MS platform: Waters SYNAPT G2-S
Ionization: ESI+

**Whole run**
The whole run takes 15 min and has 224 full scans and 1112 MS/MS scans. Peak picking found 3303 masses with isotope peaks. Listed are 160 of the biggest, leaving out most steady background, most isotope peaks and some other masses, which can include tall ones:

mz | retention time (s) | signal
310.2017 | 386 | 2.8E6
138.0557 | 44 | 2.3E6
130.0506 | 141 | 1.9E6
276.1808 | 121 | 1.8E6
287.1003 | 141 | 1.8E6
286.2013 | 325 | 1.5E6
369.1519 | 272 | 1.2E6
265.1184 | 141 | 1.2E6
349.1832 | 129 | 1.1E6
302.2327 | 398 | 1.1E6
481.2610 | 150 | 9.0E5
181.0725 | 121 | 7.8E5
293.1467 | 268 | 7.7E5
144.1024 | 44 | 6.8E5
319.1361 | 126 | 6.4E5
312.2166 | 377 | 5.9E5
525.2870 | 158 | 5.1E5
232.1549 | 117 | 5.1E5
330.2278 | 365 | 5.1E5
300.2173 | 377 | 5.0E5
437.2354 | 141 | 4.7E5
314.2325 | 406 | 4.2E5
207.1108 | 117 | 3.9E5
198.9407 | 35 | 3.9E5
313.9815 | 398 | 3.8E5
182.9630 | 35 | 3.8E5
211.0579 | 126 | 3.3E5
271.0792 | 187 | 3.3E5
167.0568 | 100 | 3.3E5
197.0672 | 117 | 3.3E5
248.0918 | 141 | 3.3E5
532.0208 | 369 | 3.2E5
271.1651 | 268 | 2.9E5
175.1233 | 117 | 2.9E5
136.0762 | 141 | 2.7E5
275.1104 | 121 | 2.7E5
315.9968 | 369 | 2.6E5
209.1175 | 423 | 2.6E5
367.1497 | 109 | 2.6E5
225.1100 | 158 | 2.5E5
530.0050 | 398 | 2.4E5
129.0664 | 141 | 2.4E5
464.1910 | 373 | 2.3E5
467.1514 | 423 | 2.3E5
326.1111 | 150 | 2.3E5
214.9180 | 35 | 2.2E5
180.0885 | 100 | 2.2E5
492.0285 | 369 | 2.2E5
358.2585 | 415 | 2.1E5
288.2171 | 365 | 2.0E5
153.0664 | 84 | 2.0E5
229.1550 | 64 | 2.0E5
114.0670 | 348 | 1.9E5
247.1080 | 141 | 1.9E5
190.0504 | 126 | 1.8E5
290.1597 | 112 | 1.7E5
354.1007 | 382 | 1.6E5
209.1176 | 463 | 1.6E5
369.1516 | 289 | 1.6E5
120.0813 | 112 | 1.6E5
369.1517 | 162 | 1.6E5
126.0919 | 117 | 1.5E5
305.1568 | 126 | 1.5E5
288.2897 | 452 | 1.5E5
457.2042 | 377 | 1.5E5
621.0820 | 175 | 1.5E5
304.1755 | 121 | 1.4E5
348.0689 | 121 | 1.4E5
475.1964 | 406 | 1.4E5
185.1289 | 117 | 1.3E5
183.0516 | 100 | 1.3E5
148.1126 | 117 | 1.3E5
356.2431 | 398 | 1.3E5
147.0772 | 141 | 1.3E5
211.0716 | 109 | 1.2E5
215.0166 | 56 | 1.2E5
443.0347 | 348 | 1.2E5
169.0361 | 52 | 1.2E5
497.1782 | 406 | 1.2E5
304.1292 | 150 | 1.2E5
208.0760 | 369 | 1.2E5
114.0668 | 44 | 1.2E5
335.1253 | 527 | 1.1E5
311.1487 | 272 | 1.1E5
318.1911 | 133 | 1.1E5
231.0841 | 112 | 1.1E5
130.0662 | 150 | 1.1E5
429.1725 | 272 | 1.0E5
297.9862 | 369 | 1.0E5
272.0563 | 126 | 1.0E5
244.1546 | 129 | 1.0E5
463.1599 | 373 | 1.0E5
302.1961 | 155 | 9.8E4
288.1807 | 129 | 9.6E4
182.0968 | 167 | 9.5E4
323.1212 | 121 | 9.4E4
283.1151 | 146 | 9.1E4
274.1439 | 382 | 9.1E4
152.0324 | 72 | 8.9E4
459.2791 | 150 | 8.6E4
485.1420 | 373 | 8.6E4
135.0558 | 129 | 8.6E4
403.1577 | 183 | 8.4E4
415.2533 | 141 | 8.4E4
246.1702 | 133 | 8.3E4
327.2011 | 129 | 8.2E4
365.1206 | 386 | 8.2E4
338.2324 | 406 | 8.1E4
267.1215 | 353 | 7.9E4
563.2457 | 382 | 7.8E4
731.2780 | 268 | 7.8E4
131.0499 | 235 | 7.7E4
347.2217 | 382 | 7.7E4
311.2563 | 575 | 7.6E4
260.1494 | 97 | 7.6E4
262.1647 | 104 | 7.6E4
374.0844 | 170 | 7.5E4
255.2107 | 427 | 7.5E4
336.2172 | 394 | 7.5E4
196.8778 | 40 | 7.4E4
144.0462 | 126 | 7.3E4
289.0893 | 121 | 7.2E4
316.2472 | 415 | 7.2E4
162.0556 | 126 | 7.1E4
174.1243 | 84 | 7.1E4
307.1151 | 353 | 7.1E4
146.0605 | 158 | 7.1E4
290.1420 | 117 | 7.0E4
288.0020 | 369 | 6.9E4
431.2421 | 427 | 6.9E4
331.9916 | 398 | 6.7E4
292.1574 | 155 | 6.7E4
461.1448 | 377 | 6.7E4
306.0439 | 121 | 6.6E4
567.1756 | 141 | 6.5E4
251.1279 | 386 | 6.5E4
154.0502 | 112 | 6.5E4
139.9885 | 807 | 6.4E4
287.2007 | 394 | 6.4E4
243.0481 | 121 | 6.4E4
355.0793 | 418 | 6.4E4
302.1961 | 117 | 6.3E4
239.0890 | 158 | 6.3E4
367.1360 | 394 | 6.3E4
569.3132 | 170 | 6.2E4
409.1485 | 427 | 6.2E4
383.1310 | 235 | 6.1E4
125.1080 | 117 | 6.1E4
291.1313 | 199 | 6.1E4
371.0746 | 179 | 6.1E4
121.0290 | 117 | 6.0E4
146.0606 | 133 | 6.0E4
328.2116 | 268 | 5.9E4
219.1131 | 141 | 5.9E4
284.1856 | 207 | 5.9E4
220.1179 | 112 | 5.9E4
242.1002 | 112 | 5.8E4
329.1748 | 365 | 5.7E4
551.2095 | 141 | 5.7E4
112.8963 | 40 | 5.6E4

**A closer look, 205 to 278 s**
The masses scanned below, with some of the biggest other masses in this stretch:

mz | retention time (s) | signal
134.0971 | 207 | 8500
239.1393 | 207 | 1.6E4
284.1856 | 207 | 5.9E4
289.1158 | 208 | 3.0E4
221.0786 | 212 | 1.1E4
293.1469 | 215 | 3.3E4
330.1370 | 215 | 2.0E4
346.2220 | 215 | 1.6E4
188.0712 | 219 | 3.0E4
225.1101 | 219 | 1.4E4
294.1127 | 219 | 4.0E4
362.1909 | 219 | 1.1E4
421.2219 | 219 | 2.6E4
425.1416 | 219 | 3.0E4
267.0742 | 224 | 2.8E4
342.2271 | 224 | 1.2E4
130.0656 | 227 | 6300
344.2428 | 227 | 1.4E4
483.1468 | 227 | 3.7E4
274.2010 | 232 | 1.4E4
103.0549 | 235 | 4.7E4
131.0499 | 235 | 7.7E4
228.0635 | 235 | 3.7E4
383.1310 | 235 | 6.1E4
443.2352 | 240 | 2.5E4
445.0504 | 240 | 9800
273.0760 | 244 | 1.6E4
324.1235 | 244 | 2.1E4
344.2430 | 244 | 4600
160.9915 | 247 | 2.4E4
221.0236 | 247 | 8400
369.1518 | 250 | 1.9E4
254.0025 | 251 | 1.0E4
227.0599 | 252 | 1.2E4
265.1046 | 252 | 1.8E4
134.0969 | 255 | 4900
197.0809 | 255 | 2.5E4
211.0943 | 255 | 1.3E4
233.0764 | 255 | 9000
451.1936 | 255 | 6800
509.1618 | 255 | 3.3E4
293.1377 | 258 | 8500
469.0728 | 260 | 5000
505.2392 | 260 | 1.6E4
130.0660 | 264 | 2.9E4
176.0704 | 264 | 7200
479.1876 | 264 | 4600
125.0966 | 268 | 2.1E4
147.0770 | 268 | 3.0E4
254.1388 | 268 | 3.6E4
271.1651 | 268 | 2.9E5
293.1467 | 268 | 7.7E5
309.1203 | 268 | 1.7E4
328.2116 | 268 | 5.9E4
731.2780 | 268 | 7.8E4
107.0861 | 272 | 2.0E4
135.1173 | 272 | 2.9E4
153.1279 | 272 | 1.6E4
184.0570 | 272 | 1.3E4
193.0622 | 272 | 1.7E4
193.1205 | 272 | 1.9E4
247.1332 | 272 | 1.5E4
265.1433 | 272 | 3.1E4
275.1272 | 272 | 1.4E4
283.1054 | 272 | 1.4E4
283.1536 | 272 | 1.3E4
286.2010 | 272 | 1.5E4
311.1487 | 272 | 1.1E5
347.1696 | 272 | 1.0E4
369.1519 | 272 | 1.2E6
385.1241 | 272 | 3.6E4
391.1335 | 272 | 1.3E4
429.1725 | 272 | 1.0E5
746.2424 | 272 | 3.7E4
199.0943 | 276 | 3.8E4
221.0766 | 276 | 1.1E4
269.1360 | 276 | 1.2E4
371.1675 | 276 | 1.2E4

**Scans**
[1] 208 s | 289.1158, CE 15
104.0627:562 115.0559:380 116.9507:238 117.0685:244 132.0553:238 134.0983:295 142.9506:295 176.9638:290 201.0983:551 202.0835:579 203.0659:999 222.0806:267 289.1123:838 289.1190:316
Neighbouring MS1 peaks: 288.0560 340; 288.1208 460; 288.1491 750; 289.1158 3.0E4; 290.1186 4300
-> Best ion formula, uncertain: C13H18N2NaO4+. This spectrum alone may not be enough to confirm it.

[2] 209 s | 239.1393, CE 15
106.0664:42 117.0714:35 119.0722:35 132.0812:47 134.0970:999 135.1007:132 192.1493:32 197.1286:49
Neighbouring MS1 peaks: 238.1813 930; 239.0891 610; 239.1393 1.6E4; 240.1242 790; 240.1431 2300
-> Likely formula C12H18N2O3 ([M+H]+, ion C12H19N2O3+). Likely class: Carboxylic acids and derivatives.
Ranked candidates for C12H18N2O3 [M+H]+:
CC(=O)NC(CCCCn1cccc1)C(=O)O (in silico), p=0.21
not listed, p=0.79
Peaks:
106.0664 = C7H8N+
132.0812 = C9H10N+
134.0970 = C9H12N+
197.1286 = C10H17N2O2+ loss of C2H2O

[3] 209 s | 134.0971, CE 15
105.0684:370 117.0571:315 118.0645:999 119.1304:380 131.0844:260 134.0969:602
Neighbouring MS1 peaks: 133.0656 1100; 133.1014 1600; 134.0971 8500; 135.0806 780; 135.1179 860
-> Elutes with scan 2, which has this ion among its fragments, so it may be a piece formed before the scan. Going by this scan only: Best ion formula, uncertain: C9H12N+. May be an in-source fragment.

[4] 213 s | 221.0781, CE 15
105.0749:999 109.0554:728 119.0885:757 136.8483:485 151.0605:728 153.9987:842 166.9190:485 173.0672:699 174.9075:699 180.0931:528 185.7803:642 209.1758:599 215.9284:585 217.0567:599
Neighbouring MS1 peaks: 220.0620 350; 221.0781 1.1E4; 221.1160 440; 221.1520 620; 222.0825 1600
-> Best ion formula, uncertain: C10H14NaO4+. Another ion of the same compound would help confirm this. Much of the strong signal is not assigned to this ion.

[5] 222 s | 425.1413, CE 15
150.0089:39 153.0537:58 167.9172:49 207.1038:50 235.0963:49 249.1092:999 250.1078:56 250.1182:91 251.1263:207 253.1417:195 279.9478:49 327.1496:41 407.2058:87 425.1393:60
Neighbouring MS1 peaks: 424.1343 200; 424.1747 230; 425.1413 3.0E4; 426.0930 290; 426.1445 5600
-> Best ion formula, uncertain: C18H26NaO10+.
Peaks:
249.1092 = C12H18NaO4+
425.1393 = precursor

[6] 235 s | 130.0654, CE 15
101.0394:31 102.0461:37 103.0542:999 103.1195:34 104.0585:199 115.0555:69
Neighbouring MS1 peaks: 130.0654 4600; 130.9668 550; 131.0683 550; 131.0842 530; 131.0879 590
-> The ion is C9H8N+.
Peaks:
103.0542 = C8H7+ loss of HCN

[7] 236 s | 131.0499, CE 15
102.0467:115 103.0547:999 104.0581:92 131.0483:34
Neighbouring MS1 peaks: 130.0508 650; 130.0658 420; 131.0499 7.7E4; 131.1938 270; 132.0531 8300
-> The ion is C9H7O+.
Ranked candidates for C9H8O2 [M+H-H2O]+:
Cinnamic acid, O=C(O)C=Cc1ccccc1, p=0.20
not listed, p=0.80
Peaks:
103.0547 = C8H7+ loss of CO
131.0483 = precursor

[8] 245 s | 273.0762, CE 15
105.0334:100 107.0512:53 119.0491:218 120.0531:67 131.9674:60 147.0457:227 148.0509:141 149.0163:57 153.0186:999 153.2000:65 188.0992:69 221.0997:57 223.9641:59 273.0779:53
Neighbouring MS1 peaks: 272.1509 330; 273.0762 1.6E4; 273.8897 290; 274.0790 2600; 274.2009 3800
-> The ion is C15H13O5+. Likely class: Flavonoids.
Ranked candidates for C15H12O5 [M+H]+:
Naringenin chalcone, O=C(C=Cc1ccc(O)cc1)c1c(O)cc(O)cc1O, p=0.18
naringenin, O=C1CC(c2ccc(O)cc2)Oc2cc(O)cc(O)c21, p=0.08
not listed, p=0.74
Peaks:
105.0334 = C7H5O+
119.0491 = C8H7O+
153.0186 = C7H5O4+
273.0779 = precursor

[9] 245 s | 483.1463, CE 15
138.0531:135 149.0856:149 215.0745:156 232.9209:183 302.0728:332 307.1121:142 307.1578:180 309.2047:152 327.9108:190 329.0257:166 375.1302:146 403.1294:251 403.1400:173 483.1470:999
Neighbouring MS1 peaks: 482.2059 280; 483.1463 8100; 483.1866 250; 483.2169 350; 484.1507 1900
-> Best ion formula, uncertain: C20H28NaO12+. A better scan would help confirm this.

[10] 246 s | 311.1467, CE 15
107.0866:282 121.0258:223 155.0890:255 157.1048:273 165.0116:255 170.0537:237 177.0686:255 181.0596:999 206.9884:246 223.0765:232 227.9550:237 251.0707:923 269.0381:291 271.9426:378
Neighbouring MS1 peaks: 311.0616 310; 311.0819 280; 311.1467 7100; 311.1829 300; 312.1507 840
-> Best ion formula, uncertain: C16H23O6+. A better scan would help confirm this. Much of the strong signal is not assigned to this ion.

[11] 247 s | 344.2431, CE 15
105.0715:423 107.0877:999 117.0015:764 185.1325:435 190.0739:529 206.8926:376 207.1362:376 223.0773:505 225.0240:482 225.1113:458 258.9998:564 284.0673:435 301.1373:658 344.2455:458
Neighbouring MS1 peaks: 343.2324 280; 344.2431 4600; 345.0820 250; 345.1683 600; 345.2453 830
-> No confident match or formula.

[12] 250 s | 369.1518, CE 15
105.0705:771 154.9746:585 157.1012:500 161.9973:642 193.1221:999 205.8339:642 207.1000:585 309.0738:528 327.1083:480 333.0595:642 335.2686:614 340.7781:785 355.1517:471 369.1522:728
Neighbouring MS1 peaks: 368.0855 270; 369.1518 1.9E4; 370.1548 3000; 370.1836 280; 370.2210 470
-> Best ion formula, uncertain: C16H26NaO8+. A better scan would help confirm this. Much of the strong signal is not assigned to this ion.

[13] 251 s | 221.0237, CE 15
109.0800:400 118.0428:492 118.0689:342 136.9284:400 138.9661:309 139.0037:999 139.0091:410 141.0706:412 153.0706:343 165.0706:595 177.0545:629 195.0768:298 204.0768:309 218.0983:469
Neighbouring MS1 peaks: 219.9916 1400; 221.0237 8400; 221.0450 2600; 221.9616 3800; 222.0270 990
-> Unassigned.

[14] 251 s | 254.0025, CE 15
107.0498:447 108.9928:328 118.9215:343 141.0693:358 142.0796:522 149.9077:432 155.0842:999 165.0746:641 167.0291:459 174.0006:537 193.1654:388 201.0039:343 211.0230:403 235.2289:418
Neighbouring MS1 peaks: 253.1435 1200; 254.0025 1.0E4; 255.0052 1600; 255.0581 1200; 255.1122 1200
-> No annotation.

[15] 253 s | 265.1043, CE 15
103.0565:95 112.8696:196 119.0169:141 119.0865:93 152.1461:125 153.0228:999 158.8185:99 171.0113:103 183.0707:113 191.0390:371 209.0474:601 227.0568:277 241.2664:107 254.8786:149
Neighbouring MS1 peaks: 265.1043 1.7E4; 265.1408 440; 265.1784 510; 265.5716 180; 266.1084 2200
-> Low-mass fragments fit 119.0865 C9H11+.

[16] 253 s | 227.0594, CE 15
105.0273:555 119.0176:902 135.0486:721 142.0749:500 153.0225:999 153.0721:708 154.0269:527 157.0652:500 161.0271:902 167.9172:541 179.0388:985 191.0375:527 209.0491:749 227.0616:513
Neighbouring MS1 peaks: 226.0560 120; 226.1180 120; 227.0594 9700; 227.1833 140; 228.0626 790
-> [M+H]+ of C8H10N4O2S; best candidate, uncertain: OCC(O)CSc1ncnc2[nH]cnc12.

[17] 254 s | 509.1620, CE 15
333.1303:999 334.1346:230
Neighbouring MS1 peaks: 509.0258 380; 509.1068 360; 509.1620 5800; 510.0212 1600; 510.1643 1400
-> Best ion formula, uncertain: C22H30NaO12+.
Peaks:
333.1303 = C16H22NaO6+

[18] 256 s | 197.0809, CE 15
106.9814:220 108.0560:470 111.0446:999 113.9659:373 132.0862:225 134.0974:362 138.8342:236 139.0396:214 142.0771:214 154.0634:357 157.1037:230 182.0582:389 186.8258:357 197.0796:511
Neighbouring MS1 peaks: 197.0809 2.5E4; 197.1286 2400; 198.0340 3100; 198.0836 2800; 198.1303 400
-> The ion is C10H13O4+. Much of the strong signal is not assigned to this ion.

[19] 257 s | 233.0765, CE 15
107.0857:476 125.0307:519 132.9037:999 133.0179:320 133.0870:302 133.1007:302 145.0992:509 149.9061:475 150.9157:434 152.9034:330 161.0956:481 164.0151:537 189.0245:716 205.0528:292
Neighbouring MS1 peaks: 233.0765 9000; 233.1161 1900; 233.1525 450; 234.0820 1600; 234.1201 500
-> Low-mass fragments fit 107.0857 C8H11+.

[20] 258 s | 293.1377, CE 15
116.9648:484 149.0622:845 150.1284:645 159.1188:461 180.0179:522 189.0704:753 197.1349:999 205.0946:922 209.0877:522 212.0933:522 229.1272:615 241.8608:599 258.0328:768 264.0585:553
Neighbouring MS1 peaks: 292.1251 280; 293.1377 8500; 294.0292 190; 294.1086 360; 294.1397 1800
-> Best ion formula, uncertain: C16H21O5+. A better scan would help confirm this. Much of the strong signal is not assigned to this ion.

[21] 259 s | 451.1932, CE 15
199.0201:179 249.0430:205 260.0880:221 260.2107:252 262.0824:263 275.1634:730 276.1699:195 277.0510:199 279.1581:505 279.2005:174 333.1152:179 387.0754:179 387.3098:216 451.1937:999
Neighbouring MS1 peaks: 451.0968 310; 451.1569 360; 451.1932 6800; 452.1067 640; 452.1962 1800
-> Neutral losses: C6H8O6 to 275.1634.

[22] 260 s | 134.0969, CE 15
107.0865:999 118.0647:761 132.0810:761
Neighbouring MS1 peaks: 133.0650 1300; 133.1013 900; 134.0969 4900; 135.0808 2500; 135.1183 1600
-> Likely formula C9H11N ([M+H]+, ion C9H12N+).
Ranked candidates for C9H11N [M+H]+:
2-prop-2-enylhexa-2,5-dienenitrile, C=CCC=C(C#N)CC=C, p=0.09
2-Methylindoline, CC1Cc2ccccc2N1, p=0.05
not listed, p=0.86
Peaks:
107.0865 = C8H11+ loss of HCN
118.0647 = C8H8N+ loss of CH4

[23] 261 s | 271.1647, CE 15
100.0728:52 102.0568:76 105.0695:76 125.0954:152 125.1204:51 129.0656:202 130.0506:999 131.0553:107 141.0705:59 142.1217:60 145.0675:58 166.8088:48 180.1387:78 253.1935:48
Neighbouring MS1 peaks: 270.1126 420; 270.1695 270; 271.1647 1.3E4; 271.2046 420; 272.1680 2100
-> Likely formula C13H22N2O4 ([M+H]+, ion C13H23N2O4+). Likely class: Carboxylic acids and derivatives.
Peaks:
105.0695 = C8H9+
125.0954 = C8H13O+
129.0656 = C5H9N2O2+
130.0506 = C5H8NO3+
141.0705 = C11H9+
142.1217 = C8H16NO+
180.1387 = C11H18NO+ loss of C2H5NO3

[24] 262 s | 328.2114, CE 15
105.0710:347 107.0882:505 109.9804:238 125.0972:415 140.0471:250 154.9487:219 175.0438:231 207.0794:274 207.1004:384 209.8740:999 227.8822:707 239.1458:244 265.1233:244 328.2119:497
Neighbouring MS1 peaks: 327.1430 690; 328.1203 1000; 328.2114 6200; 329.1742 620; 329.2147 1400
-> Best ion formula, uncertain: C17H30NO5+. This spectrum alone may not be enough to confirm it. Much of the strong signal is not assigned to this ion.

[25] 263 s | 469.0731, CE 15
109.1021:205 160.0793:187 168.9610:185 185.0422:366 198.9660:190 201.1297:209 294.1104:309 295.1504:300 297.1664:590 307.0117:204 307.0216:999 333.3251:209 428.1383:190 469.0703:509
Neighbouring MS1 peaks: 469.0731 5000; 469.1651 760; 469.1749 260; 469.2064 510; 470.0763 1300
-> Best ion formula, uncertain: C21H18NaO11+. Much of the strong signal is not assigned to this ion.

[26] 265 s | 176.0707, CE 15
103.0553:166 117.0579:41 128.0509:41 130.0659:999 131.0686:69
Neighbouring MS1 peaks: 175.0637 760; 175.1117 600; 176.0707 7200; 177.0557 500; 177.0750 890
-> The ion is C10H10NO2+. Likely class: Indoles and derivatives.
Peaks:
103.0553 = C8H7+ loss of C2H3NO2
128.0509 = C9H6N+ loss of CH4O2
130.0659 = C9H8N+ loss of CH2O2

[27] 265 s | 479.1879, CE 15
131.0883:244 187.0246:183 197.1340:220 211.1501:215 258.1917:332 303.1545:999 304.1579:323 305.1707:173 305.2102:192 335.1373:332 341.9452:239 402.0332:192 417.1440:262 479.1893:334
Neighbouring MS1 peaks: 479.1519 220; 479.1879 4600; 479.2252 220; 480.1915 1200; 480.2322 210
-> Neutral losses: C6H8O6 to 303.1545.

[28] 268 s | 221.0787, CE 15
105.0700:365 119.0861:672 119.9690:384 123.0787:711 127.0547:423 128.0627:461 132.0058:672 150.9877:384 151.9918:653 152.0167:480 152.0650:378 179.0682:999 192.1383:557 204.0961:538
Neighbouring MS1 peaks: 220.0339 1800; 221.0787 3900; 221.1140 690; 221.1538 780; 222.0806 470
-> Best ion formula, uncertain: C12H13O4+. Another ion of the same compound would help confirm this. Much of the strong signal is not assigned to this ion.

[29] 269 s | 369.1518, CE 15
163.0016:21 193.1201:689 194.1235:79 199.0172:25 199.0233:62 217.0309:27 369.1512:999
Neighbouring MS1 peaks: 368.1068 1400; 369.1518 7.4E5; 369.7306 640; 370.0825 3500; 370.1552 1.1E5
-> Likely formula C16H26O8 ([M+Na]+, ion C16H26NaO8+).
Peaks:
193.1201 = C10H18NaO2+
369.1512 = precursor

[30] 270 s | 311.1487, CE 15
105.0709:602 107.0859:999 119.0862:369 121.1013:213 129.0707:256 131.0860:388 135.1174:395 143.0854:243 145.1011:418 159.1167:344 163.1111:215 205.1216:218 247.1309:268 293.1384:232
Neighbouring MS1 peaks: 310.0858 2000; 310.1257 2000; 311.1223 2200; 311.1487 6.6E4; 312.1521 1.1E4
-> Likely formula C16H22O6 ([M+H]+, ion C16H23O6+).
Peaks:
105.0709 = C8H9+
107.0859 = C8H11+
119.0862 = C9H11+
121.1013 = C9H13+
129.0707 = C10H9+
131.0860 = C10H11+
135.1174 = C10H15+
143.0854 = C11H11+
145.1011 = C11H13+
159.1167 = C12H15+
163.1111 = C11H15O+
205.1216 = C13H17O2+
293.1384 = C16H21O5+ loss of H2O

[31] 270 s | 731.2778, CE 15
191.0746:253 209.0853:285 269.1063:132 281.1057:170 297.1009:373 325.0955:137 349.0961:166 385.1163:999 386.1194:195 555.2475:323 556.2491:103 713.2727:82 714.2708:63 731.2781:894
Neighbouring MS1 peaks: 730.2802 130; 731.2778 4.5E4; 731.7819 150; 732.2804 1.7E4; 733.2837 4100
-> Neutral losses: C6H8O6 to 555.2475.

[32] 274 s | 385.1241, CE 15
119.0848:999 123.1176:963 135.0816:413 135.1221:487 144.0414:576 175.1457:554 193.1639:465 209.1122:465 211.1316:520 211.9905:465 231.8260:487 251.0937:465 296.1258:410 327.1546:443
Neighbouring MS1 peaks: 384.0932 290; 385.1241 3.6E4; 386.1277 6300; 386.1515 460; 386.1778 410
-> Comes out with scan 29, and together they fit one molecule, C16H26O8, as [M+Na]+ there and [M+K]+ here. Without that clue: Low-mass fragments fit 135.0816 C9H11O+, 123.1176 C9H15+. Ranked ion formulas (unconfirmed): C16H21N2O9+, score 0.38.

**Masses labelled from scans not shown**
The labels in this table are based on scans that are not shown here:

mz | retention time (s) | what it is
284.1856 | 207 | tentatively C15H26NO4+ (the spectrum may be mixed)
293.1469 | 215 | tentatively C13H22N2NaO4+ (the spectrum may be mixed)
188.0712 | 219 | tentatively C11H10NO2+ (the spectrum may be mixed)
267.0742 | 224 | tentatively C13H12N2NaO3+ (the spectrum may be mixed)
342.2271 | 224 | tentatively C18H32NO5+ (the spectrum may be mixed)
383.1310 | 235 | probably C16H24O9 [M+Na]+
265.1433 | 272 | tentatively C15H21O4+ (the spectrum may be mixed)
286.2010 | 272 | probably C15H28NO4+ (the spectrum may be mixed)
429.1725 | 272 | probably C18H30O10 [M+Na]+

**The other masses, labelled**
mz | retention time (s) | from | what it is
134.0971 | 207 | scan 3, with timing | C9H12N+, probably an in-source fragment of the molecule that gives 239.1393 (C12H18N2O3)
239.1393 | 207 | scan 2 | probably C12H18N2O3 [M+H]+
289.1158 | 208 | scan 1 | tentatively C13H18N2NaO4+
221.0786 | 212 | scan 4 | tentatively C10H14NaO4+ (the spectrum may be mixed)
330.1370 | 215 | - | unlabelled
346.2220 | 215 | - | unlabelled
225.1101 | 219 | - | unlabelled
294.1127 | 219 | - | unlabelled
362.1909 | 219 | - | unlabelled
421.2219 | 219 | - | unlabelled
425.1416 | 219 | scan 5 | tentatively C18H26NaO10+
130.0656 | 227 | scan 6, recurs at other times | C9H8N+ (perhaps background, or a peak's tail)
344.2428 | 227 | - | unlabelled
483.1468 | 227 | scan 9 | tentatively C20H28NaO12+
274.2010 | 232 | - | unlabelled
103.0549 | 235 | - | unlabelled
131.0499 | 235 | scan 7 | C9H7O+
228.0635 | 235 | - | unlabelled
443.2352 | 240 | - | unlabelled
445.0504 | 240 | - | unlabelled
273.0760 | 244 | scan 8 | C15H13O5+
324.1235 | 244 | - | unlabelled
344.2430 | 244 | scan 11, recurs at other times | unlabelled (perhaps background, or a peak's tail)
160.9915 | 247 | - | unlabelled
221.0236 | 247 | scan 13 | unlabelled
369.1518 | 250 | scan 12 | tentatively C16H26NaO8+ (the spectrum may be mixed)
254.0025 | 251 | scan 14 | unlabelled
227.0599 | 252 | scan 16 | tentatively OCC(O)CSc1ncnc2[nH]cnc12, C8H10N4O2S [M+H]+
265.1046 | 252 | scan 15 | unlabelled
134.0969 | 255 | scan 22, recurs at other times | probably C9H11N [M+H]+ (perhaps background, or a peak's tail)
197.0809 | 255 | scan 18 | probably C10H13O4+ (the spectrum may be mixed)
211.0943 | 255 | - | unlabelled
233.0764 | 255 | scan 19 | unlabelled
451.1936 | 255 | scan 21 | unlabelled
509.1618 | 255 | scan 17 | tentatively C22H30NaO12+
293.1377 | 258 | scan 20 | tentatively C16H21O5+ (the spectrum may be mixed)
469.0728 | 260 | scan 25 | tentatively C21H18NaO11+ (the spectrum may be mixed)
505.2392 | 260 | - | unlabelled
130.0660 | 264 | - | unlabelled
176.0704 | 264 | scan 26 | C10H10NO2+
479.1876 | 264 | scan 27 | unlabelled
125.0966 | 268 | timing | probably an in-source fragment of the molecule that gives 271.1651 (C13H22N2O4)
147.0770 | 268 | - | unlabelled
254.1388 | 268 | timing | probably [M+H-NH3]+ of the molecule that gives 271.1651 (C13H22N2O4)
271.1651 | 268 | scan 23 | probably C13H22N2O4 [M+H]+
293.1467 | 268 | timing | probably [M+Na]+ of the molecule that gives 271.1651 (C13H22N2O4)
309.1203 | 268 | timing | probably [M+K]+ of the molecule that gives 271.1651 (C13H22N2O4)
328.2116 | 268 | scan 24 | tentatively C17H30NO5+ (the spectrum may be mixed)
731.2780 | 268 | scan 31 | unlabelled
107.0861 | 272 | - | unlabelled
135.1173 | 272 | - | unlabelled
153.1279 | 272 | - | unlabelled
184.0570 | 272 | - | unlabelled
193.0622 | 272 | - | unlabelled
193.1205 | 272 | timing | probably an in-source fragment of the molecule that gives 369.1519 (C16H26O8)
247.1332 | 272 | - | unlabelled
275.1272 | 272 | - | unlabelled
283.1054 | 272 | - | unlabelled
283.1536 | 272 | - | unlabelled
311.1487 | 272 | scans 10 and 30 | probably C16H22O6 [M+H]+
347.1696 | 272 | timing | probably [M+H]+ of the molecule that gives 369.1519 (C16H26O8)
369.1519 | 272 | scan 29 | probably C16H26O8 [M+Na]+
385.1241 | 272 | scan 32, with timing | probably [M+K]+ of the molecule that gives 369.1519 (C16H26O8)
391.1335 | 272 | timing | probably [M+2Na-H]+ of the molecule that gives 369.1519 (C16H26O8)
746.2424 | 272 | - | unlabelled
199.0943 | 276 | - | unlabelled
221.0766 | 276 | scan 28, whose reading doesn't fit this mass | unlabelled
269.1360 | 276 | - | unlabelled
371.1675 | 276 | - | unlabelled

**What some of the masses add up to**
- At 207 s, 2 masses probably come from one molecule, C12H18N2O3: 239.1393 [M+H]+ and 134.0971 fragment.
- At 268 s, 5 masses probably come from one molecule, C13H22N2O4: 271.1651 [M+H]+, 293.1467 [M+Na]+, 309.1203 [M+K]+, 254.1388 [M+H-NH3]+ and 125.0966 fragment.
- At 272 s, 5 masses probably come from one molecule, C16H26O8: 369.1519 [M+Na]+, 347.1696 [M+H]+, 385.1241 [M+K]+, 391.1335 [M+2Na-H]+ and 193.1205 fragment.